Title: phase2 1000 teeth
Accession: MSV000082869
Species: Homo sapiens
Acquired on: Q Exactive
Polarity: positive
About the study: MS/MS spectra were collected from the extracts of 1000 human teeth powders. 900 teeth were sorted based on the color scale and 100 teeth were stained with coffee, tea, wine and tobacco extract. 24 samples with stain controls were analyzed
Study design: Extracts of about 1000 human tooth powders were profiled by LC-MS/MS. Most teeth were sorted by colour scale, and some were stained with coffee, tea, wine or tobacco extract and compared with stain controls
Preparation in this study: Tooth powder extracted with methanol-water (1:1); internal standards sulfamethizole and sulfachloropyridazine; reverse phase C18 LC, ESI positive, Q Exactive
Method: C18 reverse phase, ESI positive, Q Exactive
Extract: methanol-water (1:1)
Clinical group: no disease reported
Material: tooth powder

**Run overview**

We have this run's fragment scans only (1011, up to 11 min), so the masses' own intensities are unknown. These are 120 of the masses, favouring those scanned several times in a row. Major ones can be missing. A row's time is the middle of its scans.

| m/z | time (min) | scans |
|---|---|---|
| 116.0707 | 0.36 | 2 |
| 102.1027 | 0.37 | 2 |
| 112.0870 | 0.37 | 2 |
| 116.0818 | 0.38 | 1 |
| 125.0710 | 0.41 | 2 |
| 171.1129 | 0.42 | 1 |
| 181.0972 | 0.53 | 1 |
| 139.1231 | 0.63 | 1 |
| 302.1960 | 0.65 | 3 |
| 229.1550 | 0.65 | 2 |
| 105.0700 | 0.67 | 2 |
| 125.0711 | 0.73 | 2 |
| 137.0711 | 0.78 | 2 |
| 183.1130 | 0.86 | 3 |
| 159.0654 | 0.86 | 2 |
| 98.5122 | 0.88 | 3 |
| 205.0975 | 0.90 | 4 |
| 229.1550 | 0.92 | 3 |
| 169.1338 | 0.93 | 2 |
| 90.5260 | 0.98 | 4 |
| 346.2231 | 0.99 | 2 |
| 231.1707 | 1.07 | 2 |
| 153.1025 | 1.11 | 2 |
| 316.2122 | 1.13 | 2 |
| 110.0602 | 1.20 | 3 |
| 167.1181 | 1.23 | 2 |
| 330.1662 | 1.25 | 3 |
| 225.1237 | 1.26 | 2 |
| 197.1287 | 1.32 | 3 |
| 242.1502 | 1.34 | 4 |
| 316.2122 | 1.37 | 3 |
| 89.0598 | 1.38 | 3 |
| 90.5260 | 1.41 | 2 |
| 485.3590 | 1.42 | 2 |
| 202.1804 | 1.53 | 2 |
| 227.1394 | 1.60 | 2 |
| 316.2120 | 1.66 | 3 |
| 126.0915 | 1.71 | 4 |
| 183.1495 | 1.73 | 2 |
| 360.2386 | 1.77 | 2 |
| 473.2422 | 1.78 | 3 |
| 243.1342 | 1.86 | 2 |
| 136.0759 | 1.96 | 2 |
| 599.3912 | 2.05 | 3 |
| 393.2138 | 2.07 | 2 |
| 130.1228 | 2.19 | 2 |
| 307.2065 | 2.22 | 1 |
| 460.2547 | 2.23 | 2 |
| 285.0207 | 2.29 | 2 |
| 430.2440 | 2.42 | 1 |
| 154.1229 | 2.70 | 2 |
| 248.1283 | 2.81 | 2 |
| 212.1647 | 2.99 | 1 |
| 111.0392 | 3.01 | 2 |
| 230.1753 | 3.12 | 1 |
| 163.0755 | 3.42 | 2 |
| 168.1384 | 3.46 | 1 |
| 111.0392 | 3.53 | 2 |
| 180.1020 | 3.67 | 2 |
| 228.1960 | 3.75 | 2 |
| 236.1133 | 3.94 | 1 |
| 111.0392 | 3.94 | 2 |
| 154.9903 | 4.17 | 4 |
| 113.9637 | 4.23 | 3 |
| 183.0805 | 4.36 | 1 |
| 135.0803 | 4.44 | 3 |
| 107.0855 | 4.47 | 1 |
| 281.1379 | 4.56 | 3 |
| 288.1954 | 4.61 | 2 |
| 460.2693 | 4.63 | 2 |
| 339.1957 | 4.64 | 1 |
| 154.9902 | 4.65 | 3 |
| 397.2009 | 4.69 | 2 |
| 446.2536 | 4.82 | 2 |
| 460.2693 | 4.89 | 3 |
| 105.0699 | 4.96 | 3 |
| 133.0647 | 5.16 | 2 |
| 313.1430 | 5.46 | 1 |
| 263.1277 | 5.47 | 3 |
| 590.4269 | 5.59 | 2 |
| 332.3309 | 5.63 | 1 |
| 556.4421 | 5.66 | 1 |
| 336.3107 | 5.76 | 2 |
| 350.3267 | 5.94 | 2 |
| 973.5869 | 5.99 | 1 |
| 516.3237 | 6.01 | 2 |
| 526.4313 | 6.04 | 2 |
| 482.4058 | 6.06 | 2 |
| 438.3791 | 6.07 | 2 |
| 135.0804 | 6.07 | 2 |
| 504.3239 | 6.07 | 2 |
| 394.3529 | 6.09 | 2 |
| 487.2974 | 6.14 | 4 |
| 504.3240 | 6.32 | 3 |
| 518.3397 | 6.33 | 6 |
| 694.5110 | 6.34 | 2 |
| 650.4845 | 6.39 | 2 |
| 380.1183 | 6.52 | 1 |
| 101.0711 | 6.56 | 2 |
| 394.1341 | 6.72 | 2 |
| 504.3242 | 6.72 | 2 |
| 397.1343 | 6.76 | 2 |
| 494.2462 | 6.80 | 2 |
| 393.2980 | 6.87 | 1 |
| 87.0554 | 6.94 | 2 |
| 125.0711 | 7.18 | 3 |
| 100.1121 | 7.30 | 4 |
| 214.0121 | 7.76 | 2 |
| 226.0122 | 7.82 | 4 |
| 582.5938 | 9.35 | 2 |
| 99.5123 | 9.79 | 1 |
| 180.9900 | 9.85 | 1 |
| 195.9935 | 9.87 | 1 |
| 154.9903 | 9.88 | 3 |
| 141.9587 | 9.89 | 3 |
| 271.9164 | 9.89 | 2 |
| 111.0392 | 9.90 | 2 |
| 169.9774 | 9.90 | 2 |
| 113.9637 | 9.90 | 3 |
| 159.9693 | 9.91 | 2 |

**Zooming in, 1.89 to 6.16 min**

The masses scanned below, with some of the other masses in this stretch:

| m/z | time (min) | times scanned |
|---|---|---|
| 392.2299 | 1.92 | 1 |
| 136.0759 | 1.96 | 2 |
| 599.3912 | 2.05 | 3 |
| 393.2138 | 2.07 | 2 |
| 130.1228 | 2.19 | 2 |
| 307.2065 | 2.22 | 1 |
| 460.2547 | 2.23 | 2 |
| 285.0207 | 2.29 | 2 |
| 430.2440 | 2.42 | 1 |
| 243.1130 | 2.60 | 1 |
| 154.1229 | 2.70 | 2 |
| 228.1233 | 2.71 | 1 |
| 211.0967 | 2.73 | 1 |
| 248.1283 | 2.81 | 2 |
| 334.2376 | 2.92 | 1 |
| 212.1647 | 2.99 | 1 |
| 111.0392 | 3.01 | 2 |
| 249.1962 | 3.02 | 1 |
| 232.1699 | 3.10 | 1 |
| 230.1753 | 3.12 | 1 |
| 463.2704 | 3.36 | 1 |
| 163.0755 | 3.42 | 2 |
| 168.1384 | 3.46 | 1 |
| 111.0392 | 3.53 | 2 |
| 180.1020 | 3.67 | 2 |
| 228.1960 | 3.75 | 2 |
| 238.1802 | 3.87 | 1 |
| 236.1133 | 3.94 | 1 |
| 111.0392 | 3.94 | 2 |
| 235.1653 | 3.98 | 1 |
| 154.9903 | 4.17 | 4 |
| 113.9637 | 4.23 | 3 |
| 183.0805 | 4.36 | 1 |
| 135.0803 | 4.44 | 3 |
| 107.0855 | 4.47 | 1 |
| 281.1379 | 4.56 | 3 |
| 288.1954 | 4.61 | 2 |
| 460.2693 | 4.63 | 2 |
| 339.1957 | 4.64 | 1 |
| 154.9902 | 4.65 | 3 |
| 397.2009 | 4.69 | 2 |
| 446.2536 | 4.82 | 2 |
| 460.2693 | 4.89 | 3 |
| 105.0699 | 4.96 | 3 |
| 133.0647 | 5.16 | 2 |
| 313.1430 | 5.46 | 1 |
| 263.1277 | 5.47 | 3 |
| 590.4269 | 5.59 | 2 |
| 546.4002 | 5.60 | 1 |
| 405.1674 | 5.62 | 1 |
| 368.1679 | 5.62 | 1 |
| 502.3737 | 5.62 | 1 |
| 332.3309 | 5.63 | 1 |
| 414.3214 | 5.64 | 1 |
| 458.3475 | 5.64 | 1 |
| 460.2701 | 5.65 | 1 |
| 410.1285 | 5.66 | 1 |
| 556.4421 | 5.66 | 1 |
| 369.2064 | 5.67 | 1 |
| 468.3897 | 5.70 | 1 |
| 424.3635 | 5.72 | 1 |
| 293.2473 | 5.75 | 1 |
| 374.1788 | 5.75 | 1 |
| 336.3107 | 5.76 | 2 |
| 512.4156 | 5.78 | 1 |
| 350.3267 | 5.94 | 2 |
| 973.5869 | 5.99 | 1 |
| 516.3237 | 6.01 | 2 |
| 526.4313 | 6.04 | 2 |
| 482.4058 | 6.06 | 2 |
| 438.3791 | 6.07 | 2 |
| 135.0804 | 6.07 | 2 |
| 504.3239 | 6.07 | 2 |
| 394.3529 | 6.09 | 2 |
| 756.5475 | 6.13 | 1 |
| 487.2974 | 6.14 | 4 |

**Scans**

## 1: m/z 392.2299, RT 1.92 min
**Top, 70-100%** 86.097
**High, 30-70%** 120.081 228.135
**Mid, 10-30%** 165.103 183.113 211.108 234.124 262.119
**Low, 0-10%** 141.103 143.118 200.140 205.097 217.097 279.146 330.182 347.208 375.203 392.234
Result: Ion C19H30N5O4+, likely [M+H]+ of C19H29N5O4; structure open.
Annotated peaks:
86.097: C5H12N+
120.081: C8H10N+
165.103: C9H13N2O+
183.113: C9H15N2O2+
200.140: C9H18N3O2+
205.097: C11H13N2O2+
211.108: C10H15N2O3+
228.135: C10H18N3O3+
234.124: C12H16N3O2+
262.119: C13H16N3O3+
330.182: C18H24N3O3+ (CH6N2O lost)
375.203: C19H27N4O4+ (NH3 lost)
392.234: C19H30N5O4+ (precursor)

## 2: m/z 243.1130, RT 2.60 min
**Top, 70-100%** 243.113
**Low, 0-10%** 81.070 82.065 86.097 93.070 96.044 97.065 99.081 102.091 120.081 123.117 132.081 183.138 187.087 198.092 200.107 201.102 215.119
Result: Composition C14H15N2O2+; not identified further.
Annotated peaks:
81.070: C6H9+
82.065: C5H8N+
93.070: C7H9+
96.044: C5H6NO+
97.065: C6H9O+
99.081: C6H11O+
120.081: C8H10N+
132.081: C9H10N+
187.087: C11H11N2O+ (C3H4O lost)
198.092: C13H12NO+ (CH3NO lost)
200.107: C13H14NO+ (HNCO lost)
201.102: C12H13N2O+ (C2H2O lost)
215.119: C13H15N2O+ (CO lost)
243.113: C14H15N2O2+ (precursor)

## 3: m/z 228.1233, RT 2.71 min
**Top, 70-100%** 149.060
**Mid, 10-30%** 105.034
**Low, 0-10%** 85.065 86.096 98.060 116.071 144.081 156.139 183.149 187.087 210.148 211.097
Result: Composition C11H18NO4+; not identified further. Likely class: Benzene and substituted derivatives.
Annotated peaks:
105.034: C7H5O+
149.060: C9H9O2+
156.139: C9H18NO+ (C2O3 lost)

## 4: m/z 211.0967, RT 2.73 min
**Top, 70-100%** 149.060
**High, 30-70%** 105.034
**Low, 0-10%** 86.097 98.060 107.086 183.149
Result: Likely 2-(2-Hydroxyethoxy)ethyl benzoate, O=C(OCCOCCO)c1ccccc1 (C11H14O4, [M+H]+). Likely class: Benzene and substituted derivatives.
Annotated peaks:
105.034: C7H5O+ benzoyl
149.060: C9H9O2+ (piece *CCOC(=O)c1ccccc1)
Structure candidates for C11H14O4 [M+H]+, most likely first:
0.75 2-(2-Hydroxyethoxy)ethyl benzoate, O=C(OCCOCCO)c1ccccc1
0.25 something else

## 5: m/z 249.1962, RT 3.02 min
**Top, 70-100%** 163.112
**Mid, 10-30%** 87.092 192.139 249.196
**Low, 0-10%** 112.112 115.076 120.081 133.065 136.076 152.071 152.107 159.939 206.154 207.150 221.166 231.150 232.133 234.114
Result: Composition C15H25N2O+; not identified further.
Annotated peaks:
87.092: C4H11N2+
163.112: C11H15O+ (C4H10N2 lost)
192.139: C12H18NO+ (C3H7N lost)
206.154: C13H20NO+ (C2H5N lost)
249.196: C15H25N2O+ (precursor)

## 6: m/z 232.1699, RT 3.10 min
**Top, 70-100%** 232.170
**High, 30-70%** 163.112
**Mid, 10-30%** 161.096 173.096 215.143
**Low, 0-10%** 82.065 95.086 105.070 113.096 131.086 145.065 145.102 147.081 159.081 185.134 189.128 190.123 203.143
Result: Composition C15H22NO+; not identified further.
Annotated peaks:
82.065: C5H8N+
113.096: C7H13O+
145.102: C11H13+ (C4H9NO lost)
147.081: C10H11O+ (C5H11N lost)
159.081: C11H11O+ (C4H11N lost)
161.096: C11H13O+ (C4H9N lost)
163.112: C11H15O+ (C4H7N lost)
173.096: C12H13O+ (C3H9N lost)
215.143: C15H19O+ (NH3 lost)
232.170: C15H22NO+ (precursor)

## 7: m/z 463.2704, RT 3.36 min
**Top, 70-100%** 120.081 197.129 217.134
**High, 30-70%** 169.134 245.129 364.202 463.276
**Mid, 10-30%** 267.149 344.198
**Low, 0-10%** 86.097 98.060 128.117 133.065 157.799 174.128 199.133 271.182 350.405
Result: Composition C27H35N4O3+; not identified further. Likely class: Carboxylic acids and derivatives.
Annotated peaks:
86.097: C5H12N+
120.081: C8H10N+
169.134: C9H17N2O+
174.128: C12H16N+
197.129: C10H17N2O2+
217.134: C13H17N2O+
245.129: C14H17N2O2+
267.149: C17H19N2O+
271.182: C17H23N2O+
344.198: C19H26N3O3+
364.202: C22H26N3O2+ (C5H9NO lost)
463.276: C27H35N4O3+ (precursor)
Structure candidates for C27H34N4O3 [M+H]+, most likely first:
0.15 CC(C)C(N)C(=O)N1CCCC1C(=O)NC(Cc1ccccc1)C(=O)N1CCc2ccccc21 (in silico)
0.85 something else

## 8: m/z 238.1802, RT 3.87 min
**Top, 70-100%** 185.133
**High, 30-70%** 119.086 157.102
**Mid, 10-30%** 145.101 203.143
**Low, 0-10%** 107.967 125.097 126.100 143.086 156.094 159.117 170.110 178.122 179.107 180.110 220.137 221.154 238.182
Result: Composition C14H24NO2+; not identified further. Likely class: Benzene and substituted derivatives.
Annotated peaks:
119.086: C9H11+
143.086: C11H11+
145.101: C11H13+
157.102: C12H13+
159.117: C12H15+
185.133: C14H17+ (2 H2O + NH3 lost)
203.143: C14H19O+ (H2O + NH3 lost)
221.154: C14H21O2+ (NH3 lost)
238.182: C14H24NO2+ (precursor)

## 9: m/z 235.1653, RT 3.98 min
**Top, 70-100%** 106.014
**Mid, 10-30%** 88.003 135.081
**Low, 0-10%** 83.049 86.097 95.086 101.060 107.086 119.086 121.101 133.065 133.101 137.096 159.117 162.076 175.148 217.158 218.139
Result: Composition C10H23N2O4+; not identified further.
Annotated peaks:
88.003: C2H2NO3+
106.014: C2H4NO4+
107.086: C8H11+
135.081: C9H11O+
162.076: C6H12NO4+ (C4H11N lost)

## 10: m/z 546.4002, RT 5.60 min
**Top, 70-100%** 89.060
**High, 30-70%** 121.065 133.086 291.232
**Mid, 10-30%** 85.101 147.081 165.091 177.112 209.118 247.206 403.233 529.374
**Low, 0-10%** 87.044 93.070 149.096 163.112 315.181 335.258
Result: Tentatively CCCCCCCCCc1ccc(OCCOCCOCCOCCOCCOCCOCCO)cc1 or a related isomer (C29H52O8, [M+NH4]+). Likely class: Benzene and substituted derivatives.
Annotated peaks:
85.101: C6H13+
87.044: C4H7O2+
93.070: C7H9+
121.065: C8H9O+
147.081: C10H11O+
149.096: C10H13O+
163.112: C11H15O+
165.091: C10H13O2+
209.118: C12H17O3+
247.206: C17H27O+
291.232: C19H31O2+
403.233: C20H35O8+
529.374: C29H53O8+ (NH3 lost)
Structure candidates for C29H52O8 [M+NH4]+, most likely first:
0.22 CCCCCCCCCc1ccc(OCCOCCOCCOCCOCCOCCOCCO)cc1
0.18 CCCCCCC(C)(C)c1ccc(OCCOCCOCCOCCOCCOCCOCCO)cc1
0.60 something else

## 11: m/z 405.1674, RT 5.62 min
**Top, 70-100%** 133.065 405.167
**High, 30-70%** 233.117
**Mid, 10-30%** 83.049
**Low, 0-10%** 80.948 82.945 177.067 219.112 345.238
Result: Best ion formula, uncertain: C23H26NaO5+. A better scan would help confirm this.
Annotated peaks:
83.049: C5H7O+
133.065: C9H9O+
233.117: C14H17O3+
405.167: C23H26NaO5+ (precursor)
Structure candidates for C23H26O5 [M+Na]+, most likely first:
0.13 COc1ccc(C2CC(=O)c3c(OC)cc(OC)c(CC=C(C)C)c3O2)cc1
0.87 something else

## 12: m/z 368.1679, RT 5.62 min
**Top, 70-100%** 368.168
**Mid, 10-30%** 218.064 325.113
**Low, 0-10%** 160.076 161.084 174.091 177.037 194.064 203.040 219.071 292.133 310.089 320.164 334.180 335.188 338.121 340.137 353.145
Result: Ion C22H26NO2S+, likely [M+H]+ of C22H25NO2S; structure open.
Annotated peaks:
160.076: C10H10NO+
194.064: C10H12NOS+
218.064: C12H12NOS+
219.071: C12H13NOS+•
292.133: C19H18NO2+ (C3H8S lost)
310.089: C18H16NO2S+ (C4H10 lost)
320.164: C21H22NO2+ (CH4S lost)
325.113: C19H19NO2S+•
335.188: C22H25NO2+•
338.121: C20H20NO2S+ (C2H6 lost)
353.145: C21H23NO2S+•
368.168: C22H26NO2S+ (precursor)

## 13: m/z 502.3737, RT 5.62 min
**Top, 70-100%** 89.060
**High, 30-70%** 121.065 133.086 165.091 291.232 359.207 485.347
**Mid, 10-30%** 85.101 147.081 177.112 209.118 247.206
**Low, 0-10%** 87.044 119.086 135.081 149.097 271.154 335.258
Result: Ion C27H52NO7+, likely [M+NH4]+ of C27H48O7; structure open. Likely class: Benzene and substituted derivatives.
Annotated peaks:
85.101: C6H13+
87.044: C4H7O2+
119.086: C9H11+
121.065: C8H9O+
135.081: C9H11O+
147.081: C10H11O+
149.097: C10H13O+
165.091: C10H13O2+
209.118: C12H17O3+
247.206: C17H27O+
271.154: C14H23O5+
359.207: C18H31O7+
485.347: C27H49O7+ (NH3 lost)
Structure candidates for C27H48O7 [M+NH4]+, most likely first:
0.21 CCCCCCC(C)(C)c1ccc(OCCOCCOCCOCCOCCOCCO)cc1
0.14 CCCCCCCCCc1ccc(OCCOCCOCCOCCOCCOCCO)cc1
0.65 something else

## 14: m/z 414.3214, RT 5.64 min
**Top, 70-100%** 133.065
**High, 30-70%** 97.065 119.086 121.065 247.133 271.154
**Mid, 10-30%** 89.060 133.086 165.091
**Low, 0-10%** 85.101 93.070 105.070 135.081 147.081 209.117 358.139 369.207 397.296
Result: Ion C23H44NO5+, likely [M+NH4]+ of C23H40O5; structure open. Likely class: Phenol ethers.
Annotated peaks:
85.101: C6H13+
93.070: C7H9+
97.065: C6H9O+
105.070: C8H9+
119.086: C9H11+
121.065: C8H9O+
133.065: C9H9O+
135.081: C9H11O+
165.091: C10H13O2+
209.117: C12H17O3+
271.154: C14H23O5+
397.296: C23H41O5+ (NH3 lost)
Structure candidates for C23H40O5 [M+NH4]+, most likely first:
0.28 nonoxynol 4, CCCCCCCCCc1ccc(OCCOCCOCCOCCO)cc1
0.24 CCCCCCC(C)(C)c1ccc(OCCOCCOCCOCCO)cc1
0.48 something else

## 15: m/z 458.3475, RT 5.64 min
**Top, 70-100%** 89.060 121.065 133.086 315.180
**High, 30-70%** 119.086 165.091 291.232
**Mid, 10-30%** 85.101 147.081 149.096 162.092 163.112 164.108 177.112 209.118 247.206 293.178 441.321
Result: Composition C25H48NO6+; not identified further.
Annotated peaks:
85.101: C6H13+
119.086: C9H11+
121.065: C8H9O+
147.081: C10H11O+
149.096: C10H13O+
162.092: C10H12NO+
163.112: C11H15O+
164.108: C10H14NO+
165.091: C10H13O2+
209.118: C12H17O3+
247.206: C17H27O+
315.180: C16H27O6+
441.321: C25H45O6+ (NH3 lost)

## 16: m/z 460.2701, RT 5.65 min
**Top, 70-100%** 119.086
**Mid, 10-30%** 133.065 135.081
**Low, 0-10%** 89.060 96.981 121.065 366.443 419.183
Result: Best ion formula, uncertain: C26H38NO6+. A better scan would help confirm this.
Annotated peaks:
119.086: C9H11+
133.065: C9H9O+
135.081: C9H11O+

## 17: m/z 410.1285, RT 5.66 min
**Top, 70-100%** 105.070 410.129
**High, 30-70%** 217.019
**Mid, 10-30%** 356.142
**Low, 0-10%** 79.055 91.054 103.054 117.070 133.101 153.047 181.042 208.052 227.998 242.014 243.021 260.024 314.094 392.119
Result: Ion C21H26Cl2NO3+, likely [M+H]+ of C21H25Cl2NO3; structure open.
Annotated peaks:
105.070: C8H9+
153.047: C9H10Cl+
181.042: C10H10ClO+
217.019: C10H11Cl2O+
260.024: C11H12Cl2NO2+
356.142: C21H23ClNO2+
410.129: C21H26Cl2NO3+ (precursor)

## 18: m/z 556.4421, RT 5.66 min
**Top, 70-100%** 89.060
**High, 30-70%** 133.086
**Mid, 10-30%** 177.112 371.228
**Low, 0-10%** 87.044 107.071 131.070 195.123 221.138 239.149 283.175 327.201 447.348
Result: Likely Octaethylene glycol monododecyl ether, CCCCCCCCCCCCOCCOCCOCCOCCOCCOCCOCCOCCO or a close isomer (C28H58O9, [M+NH4]+).
Annotated peaks:
87.044: C4H7O2+
89.060: C4H9O2+
133.086: C6H13O3+
177.112: C8H17O4+
371.228: C16H35O9+

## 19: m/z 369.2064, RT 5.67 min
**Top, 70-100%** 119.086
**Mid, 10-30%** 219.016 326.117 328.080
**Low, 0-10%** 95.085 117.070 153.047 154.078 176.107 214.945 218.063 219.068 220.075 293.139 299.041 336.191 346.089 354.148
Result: Best ion formula, uncertain: C23H29O4+. A better scan would help confirm this.
Annotated peaks:
119.086: C9H11+

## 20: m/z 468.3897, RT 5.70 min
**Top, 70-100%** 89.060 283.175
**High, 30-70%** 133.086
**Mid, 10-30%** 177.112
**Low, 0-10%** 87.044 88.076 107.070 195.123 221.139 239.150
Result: Ion C24H54NO7+, likely [M+NH4]+ of C24H50O7; structure open. Likely class: Organooxygen compounds.
Annotated peaks:
239.150: C10H23O6+
283.175: C12H27O7+
Structure candidates for C24H50O7 [M+NH4]+, most likely first:
0.38 Hexaethylene glycol monododecyl ether, CCCCCCCCCCCCOCCOCCOCCOCCOCCOCCO
0.05 CCCCCCCCCCC(C)OCCOCCOCCOCCOCCOCCO (in silico)
0.57 something else

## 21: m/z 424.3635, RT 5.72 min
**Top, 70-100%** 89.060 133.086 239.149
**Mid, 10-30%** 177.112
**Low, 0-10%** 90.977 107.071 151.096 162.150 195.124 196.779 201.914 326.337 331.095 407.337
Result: Likely Laureth-5, CCCCCCCCCCCCOCCOCCOCCOCCOCCO or a close isomer (C22H46O6, [M+NH4]+). Likely class: Organooxygen compounds.
Annotated peaks:
151.096: C6H15O4+
195.124: C8H19O5+
239.149: C10H23O6+
Structure candidates for C22H46O6 [M+NH4]+, most likely first:
0.49 Laureth-5, CCCCCCCCCCCCOCCOCCOCCOCCOCCO
0.17 CCCCCCCCCCC(C)OCCOCCOCCOCCOCCO
0.09 CCCCCCCCCC(CC)OCCOCCOCCOCCOCCO
0.04 CCCCCCCC(CCCC)OCCOCCOCCOCCOCCO
0.21 something else

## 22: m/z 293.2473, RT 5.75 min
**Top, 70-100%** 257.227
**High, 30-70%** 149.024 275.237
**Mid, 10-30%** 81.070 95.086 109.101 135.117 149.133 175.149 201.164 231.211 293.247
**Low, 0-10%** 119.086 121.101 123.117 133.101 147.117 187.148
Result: Ion C19H33O2+, likely [M+H]+ of C19H32O2; structure open.
Annotated peaks:
81.070: C6H9+
95.086: C7H11+
109.101: C8H13+
119.086: C9H11+
121.101: C9H13+
123.117: C9H15+
133.101: C10H13+
135.117: C10H15+
147.117: C11H15+
149.133: C11H17+
175.149: C13H19+
231.211: C17H27+ (C2H6O2 lost)
257.227: C19H29+ (2 H2O lost)
275.237: C19H31O+ (H2O lost)
293.247: C19H33O2+ (precursor)

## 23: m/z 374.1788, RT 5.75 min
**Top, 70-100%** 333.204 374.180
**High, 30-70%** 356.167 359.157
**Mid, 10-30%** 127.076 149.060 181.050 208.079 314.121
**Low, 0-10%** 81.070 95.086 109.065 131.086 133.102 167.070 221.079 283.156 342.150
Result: Composition C21H28NO3S+; not identified further. A better scan would help confirm this.
Annotated peaks:
81.070: C6H9+
95.086: C7H11+
109.065: C7H9O+
127.076: C7H11O2+
131.086: C10H11+
133.102: C10H13+
149.060: C9H9O2+
167.070: C9H11O3+
208.079: C11H14NOS+
314.121: C18H20NO2S+ (C3H8O lost)
356.167: C21H26NO2S+ (H2O lost)
359.157: C20H25NO3S+•
374.180: C21H28NO3S+ (precursor)

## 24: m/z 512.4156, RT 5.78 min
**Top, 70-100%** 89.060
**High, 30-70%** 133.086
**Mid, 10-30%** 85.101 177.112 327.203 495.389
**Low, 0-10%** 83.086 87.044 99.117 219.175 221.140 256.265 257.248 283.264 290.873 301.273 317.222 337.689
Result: Tentatively Dodecylheptaglycol, CCCCCCCCCCCCOCCOCCOCCOCCOCCOCCOCCO or a related isomer (C26H54O8, [M+NH4]+). Likely class: Organooxygen compounds.
Annotated peaks:
85.101: C6H13+
89.060: C4H9O2+
133.086: C6H13O3+
177.112: C8H17O4+
257.248: C16H33O2+
327.203: C14H31O8+
495.389: C26H55O8+ (NH3 lost)

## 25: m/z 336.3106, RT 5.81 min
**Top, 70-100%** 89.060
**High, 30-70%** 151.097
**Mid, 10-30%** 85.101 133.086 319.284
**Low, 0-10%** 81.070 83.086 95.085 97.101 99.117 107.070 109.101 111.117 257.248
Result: Likely Triethylene Glycol Monododecyl Ether, CCCCCCCCCCCCOCCOCCOCCO or a close isomer (C18H38O4, [M+NH4]+). Likely class: Organooxygen compounds.
Annotated peaks:
85.101: C6H13+
107.070: C4H11O3+
151.097: C6H15O4+
319.284: C18H39O4+ (NH3 lost)

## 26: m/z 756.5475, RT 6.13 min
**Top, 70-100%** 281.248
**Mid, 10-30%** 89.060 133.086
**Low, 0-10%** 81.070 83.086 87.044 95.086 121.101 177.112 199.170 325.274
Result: Ion C38H78NO13+, likely [M+NH4]+ of C38H74O13; structure open.
Annotated peaks:
89.060: C4H9O2+
133.086: C6H13O3+
281.248: C18H33O2+
Structure candidates for C38H74O13 [M+NH4]+, most likely first:
0.10 CCCCCCC=CCCCCCCCC(=O)OCCOCCOCCOCCOCCOCCOCCOCCOCCOCCOCCO (in silico)
0.03 CCCCCCC(O)CC=CCCCCCCCC(=O)OCCOCCOCCOCCOCCOCCOCCOCCOCCOCCO (in silico)
0.87 something else

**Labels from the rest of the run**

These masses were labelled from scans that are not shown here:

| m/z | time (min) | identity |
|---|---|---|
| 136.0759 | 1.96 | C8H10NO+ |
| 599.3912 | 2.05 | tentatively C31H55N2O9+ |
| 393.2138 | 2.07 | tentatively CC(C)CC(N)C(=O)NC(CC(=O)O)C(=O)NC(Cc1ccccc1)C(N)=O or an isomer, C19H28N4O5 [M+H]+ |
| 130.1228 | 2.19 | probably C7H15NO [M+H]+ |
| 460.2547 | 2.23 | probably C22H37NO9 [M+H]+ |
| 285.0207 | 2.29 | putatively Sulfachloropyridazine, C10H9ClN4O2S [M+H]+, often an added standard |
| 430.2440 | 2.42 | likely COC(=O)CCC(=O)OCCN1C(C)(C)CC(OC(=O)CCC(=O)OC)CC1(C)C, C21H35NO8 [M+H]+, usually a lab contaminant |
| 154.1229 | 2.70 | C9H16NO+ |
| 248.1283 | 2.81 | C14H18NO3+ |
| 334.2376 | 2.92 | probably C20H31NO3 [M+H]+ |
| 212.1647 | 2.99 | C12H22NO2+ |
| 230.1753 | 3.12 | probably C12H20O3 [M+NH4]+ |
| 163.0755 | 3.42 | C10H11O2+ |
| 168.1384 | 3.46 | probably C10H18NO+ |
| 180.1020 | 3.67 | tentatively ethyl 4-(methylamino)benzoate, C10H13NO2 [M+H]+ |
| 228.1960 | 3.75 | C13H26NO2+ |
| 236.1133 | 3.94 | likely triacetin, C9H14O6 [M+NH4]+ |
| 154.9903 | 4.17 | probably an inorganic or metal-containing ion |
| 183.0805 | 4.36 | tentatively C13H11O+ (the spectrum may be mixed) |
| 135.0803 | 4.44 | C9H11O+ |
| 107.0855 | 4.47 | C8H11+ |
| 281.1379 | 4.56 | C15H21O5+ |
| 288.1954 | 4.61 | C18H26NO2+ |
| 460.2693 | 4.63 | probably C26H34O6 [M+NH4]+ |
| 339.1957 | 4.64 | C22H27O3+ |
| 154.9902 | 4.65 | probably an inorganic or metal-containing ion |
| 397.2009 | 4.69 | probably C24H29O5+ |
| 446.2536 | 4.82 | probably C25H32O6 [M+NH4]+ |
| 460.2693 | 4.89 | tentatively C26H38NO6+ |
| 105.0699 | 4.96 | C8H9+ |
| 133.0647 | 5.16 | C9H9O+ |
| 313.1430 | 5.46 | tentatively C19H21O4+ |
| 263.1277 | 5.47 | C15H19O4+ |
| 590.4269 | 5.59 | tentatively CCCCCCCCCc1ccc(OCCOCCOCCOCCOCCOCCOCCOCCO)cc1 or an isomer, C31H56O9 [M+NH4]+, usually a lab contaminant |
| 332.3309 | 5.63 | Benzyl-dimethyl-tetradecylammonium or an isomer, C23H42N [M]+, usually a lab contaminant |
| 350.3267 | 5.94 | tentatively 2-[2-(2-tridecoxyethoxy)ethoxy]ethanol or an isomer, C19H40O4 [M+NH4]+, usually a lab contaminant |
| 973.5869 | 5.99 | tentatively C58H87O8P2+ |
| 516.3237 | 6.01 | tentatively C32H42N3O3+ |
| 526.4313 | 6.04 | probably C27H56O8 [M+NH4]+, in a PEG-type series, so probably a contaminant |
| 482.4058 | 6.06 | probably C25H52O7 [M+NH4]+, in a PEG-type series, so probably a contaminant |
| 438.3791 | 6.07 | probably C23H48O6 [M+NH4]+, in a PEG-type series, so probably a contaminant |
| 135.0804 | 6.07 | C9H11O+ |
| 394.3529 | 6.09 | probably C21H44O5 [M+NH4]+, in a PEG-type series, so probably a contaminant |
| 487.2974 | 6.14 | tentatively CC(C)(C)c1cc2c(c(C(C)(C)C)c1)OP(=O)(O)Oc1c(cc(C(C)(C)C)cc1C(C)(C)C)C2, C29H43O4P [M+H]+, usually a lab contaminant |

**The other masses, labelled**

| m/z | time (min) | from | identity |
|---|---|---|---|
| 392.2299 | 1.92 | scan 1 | probably C19H29N5O4 [M+H]+ |
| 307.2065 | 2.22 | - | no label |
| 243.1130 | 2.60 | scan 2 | C14H15N2O2+ |
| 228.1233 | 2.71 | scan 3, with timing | probably [M+NH4]+ of the molecule that gives 211.0967 (likely 2-(2-Hydroxyethoxy)ethyl benzoate), usually a lab contaminant |
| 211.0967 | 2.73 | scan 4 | likely 2-(2-Hydroxyethoxy)ethyl benzoate, C11H14O4 [M+H]+, usually a lab contaminant |
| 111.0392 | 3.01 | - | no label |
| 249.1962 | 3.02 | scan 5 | C15H25N2O+ |
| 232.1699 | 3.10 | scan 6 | C15H22NO+ |
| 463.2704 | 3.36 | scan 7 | C27H35N4O3+ |
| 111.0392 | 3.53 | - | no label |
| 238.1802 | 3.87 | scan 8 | C14H24NO2+ |
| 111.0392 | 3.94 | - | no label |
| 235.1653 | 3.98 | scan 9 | C10H23N2O4+ |
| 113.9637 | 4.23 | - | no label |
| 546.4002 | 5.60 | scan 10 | tentatively CCCCCCCCCc1ccc(OCCOCCOCCOCCOCCOCCOCCO)cc1 or an isomer, C29H52O8 [M+NH4]+, usually a lab contaminant |
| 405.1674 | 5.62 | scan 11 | tentatively C23H26NaO5+ |
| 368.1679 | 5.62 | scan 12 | probably C22H25NO2S [M+H]+ |
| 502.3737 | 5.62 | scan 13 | probably C27H48O7 [M+NH4]+, in a PEG-type series, so probably a contaminant |
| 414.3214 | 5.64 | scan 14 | probably C23H40O5 [M+NH4]+, in a PEG-type series, so probably a contaminant |
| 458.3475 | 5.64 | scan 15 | C25H48NO6+, in a PEG-type series, so probably a contaminant |
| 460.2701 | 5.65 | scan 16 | tentatively C26H38NO6+ |
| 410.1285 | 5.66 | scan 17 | probably C21H25Cl2NO3 [M+H]+ |
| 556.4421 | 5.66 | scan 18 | likely Octaethylene glycol monododecyl ether or an isomer, C28H58O9 [M+NH4]+, usually a lab contaminant |
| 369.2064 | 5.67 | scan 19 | tentatively C23H29O4+ |
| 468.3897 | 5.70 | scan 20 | probably C24H50O7 [M+NH4]+, in a PEG-type series, so probably a contaminant |
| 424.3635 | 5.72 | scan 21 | likely Laureth-5 or an isomer, C22H46O6 [M+NH4]+, usually a lab contaminant |
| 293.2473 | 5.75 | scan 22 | probably C19H32O2 [M+H]+ |
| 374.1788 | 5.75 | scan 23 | probably C21H28NO3S+ |
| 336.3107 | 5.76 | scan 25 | likely Triethylene Glycol Monododecyl Ether or an isomer, C18H38O4 [M+NH4]+, usually a lab contaminant |
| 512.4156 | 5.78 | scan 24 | tentatively Dodecylheptaglycol or an isomer, C26H54O8 [M+NH4]+, usually a lab contaminant |
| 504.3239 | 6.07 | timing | probably [M+NH4]+ of the molecule that gives 487.2974 (C29H43O4P), usually a lab contaminant |
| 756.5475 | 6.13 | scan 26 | probably C38H74O13 [M+NH4]+ |

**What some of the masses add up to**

- At 2.73 min, 2 masses probably come from one molecule, likely 2-(2-Hydroxyethoxy)ethyl benzoate (C11H14O4), usually a lab contaminant: 211.0967 [M+H]+ and 228.1233 [M+NH4]+.
- At 6.14 min, 2 masses probably come from one molecule, tentatively CC(C)(C)c1cc2c(c(C(C)(C)C)c1)OP(=O)(O)Oc1c(cc(C(C)(C)C)cc1C(C)(C)C)C2 (C29H43O4P), usually a lab contaminant: 487.2974 [M+H]+ and 504.3239 [M+NH4]+.